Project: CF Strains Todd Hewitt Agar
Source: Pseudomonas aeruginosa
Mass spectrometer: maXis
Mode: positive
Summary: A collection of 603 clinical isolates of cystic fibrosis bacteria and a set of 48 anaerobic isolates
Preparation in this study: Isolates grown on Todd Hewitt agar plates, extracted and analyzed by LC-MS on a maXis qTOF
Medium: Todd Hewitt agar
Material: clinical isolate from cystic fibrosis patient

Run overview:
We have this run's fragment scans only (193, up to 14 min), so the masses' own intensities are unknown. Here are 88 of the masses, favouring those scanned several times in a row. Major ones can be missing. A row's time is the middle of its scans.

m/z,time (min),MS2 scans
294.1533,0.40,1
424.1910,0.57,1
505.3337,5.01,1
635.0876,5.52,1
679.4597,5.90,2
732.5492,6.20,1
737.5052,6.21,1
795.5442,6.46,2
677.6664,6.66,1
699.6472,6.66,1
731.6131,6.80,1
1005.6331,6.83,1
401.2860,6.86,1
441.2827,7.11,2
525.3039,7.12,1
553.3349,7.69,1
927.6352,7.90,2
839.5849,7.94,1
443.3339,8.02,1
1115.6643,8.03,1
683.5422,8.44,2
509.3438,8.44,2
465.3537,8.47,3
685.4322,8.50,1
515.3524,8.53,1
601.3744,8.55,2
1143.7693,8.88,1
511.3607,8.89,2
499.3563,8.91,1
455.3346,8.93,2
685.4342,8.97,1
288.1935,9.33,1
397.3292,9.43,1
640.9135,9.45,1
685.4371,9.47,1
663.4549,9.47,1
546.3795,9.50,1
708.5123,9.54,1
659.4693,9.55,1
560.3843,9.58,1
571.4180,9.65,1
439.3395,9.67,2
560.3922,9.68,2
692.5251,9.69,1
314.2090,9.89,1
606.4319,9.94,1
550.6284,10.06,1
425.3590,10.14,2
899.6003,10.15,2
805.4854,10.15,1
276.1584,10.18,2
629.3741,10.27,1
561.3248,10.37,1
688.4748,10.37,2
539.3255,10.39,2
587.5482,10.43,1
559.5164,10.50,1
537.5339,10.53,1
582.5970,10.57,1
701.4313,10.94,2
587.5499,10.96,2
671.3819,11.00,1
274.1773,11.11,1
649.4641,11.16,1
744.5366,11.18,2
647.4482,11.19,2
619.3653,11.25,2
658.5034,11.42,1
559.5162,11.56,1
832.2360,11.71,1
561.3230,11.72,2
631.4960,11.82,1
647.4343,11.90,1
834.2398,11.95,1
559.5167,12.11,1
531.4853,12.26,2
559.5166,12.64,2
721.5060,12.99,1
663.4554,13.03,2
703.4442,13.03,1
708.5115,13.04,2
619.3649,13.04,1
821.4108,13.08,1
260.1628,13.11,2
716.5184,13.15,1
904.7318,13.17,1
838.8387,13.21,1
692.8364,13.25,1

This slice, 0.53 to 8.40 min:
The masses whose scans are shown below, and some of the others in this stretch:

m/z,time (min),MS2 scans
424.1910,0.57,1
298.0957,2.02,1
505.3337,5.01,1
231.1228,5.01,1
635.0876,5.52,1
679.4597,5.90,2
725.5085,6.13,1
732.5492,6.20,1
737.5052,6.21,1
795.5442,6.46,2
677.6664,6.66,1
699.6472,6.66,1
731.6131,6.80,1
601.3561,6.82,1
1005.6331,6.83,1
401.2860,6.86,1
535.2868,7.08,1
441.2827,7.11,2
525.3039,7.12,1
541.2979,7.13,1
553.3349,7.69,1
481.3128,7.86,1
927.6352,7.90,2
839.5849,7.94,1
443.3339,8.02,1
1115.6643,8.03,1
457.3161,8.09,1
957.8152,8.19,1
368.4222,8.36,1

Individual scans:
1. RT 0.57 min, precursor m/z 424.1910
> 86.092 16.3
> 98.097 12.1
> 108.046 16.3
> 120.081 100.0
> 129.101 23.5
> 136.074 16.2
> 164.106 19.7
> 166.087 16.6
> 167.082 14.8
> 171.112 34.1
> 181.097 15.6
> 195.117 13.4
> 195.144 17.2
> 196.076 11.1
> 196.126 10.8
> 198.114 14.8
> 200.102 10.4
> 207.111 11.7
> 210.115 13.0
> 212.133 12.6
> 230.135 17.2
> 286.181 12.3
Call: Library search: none. No confident formula. Small ions: 120.081 C8H10N+, 98.097 C6H12N+.

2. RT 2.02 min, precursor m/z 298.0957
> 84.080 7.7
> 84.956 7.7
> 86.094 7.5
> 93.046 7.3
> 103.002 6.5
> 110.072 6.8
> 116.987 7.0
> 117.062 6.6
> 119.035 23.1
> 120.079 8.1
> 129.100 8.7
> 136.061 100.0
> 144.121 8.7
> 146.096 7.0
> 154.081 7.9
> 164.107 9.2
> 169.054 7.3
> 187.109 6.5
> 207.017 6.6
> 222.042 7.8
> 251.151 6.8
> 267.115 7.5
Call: Best ion formula, uncertain: C11H16N5O3S+. (p = 0.69).
Peaks: 84.080: C5H10N+ | 119.035: C5H3N4+ | 120.079: C8H10N+ | 136.061: C5H6N5+ | 169.054: C6H9N4S+ | 222.042: C8H8N5OS+ loss of C3H8O2

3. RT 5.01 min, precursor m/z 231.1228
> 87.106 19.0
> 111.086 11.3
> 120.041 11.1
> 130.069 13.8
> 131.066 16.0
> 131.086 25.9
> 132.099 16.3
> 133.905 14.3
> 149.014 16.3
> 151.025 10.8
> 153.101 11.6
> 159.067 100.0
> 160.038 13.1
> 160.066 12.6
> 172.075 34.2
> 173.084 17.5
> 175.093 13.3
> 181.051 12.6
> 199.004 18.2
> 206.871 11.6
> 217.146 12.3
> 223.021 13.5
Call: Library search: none. Formula candidates: C12H15N4O+, score 0.13. Small ions: 131.086 C10H11+.

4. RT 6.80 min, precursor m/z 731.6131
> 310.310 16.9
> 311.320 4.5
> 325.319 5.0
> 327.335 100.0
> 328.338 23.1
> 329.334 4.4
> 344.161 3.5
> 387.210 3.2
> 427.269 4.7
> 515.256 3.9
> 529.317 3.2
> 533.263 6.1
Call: A weak lead: HexCer 35:1;O2, C41H79NO8, [M+NH4]+. (p = 0.58).
Peaks: 310.310: C20H40NO+ | 325.319: C20H41N2O+ | 327.335: C20H43N2O+

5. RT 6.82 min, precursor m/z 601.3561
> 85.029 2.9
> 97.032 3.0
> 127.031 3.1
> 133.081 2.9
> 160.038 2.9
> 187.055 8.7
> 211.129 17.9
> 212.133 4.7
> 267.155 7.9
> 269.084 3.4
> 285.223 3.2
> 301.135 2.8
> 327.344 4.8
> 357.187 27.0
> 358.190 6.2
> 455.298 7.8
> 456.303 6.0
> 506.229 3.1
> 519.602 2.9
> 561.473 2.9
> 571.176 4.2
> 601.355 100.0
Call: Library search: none. No confident formula. Precursor loses C6H10O4 to 455.298. Small ions: 85.029 C4H5O2+.

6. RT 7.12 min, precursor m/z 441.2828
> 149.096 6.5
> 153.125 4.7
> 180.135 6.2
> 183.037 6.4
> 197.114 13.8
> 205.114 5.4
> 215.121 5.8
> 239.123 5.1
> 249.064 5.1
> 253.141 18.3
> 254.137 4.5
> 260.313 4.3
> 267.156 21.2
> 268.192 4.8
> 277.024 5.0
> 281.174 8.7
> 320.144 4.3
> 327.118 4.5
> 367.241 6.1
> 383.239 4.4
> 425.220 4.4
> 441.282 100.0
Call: Best ion formula, uncertain: C22H42NaO7+.

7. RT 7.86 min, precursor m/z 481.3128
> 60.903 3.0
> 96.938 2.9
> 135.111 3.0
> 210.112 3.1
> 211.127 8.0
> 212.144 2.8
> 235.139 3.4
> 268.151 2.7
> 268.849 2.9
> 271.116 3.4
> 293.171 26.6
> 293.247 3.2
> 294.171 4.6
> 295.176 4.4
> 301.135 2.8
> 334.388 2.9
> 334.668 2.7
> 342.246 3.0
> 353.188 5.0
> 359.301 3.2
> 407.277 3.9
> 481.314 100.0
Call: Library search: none. No confident formula. Small ions: 135.111 C5H15N2O2+.

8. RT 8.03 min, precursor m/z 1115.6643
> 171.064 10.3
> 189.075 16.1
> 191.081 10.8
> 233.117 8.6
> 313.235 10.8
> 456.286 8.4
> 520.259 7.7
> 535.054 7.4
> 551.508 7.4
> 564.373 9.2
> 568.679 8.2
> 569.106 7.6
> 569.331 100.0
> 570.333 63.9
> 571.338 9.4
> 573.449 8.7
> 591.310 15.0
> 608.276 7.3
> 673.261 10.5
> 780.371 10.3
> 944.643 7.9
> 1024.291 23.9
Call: Best ion formula, uncertain: C56H100NaO20+. Another ion of the same compound would help confirm this. Some main peaks are unassigned, so the spectrum may be mixed.

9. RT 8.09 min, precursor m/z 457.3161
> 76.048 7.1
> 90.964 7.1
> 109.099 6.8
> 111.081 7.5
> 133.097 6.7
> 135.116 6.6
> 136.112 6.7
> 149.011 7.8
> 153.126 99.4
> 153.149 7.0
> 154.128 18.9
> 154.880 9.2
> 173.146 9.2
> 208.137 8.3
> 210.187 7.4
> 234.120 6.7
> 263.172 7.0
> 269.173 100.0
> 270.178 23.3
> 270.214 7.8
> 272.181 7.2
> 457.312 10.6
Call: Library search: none. No confident formula. Small ions: 136.112 C9H14N+, 135.116 C10H15+.

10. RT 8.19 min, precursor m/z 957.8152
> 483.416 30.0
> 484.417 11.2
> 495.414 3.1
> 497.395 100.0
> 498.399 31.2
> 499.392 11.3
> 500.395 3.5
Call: Best ion formula, uncertain: C60H109O8+. (p = 0.63).
Peaks: 483.416: C33H55O2+ | 497.395: C33H53O3+ | 499.392: C36H51O+
Chance of each structure for C60H108O8 [M+H]+: Anhydrosorbitol trioleate, CCCCCCCCC=CCCCCCCCC(=O)OCC(OC(=O)CCCCCCCC=CCCCCCCCC)C1OCC(O)C1OC(=O)CCCCCCCC=CCCCCCCCC 0.38 | something else 0.62

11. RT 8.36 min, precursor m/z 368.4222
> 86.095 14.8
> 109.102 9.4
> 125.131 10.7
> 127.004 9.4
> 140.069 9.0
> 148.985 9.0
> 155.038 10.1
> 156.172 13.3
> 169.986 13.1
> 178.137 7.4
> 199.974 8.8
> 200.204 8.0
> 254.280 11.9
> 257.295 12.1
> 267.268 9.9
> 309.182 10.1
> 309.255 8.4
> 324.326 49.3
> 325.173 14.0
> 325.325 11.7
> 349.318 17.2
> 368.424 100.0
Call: Best ion formula, uncertain: C25H54N+. A better scan would help confirm this. Some main peaks are unassigned, so the spectrum may be mixed.

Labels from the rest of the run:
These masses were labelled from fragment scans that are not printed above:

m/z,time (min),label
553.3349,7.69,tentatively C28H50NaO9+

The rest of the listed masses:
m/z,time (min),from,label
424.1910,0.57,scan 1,unknown
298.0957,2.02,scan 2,tentatively C11H16N5O3S+
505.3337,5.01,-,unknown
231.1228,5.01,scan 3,unknown
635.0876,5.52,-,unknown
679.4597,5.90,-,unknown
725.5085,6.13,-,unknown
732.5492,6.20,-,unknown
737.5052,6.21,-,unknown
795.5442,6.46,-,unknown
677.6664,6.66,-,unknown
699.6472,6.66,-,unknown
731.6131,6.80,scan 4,"tentatively HexCer 35:1;O2, C41H79NO8 [M+NH4]+"
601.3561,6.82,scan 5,unknown
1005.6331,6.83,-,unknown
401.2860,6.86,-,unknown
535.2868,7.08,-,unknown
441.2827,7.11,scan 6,tentatively C22H42NaO7+
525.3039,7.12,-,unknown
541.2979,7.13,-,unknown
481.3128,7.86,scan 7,unknown
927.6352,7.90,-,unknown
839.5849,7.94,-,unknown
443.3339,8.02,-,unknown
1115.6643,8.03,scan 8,tentatively C56H100NaO20+ (the spectrum may be mixed)
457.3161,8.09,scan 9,unknown
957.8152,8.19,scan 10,tentatively C60H109O8+
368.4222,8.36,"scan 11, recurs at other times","tentatively C25H54N+ (the spectrum may be mixed) (perhaps background, or a peak's tail)"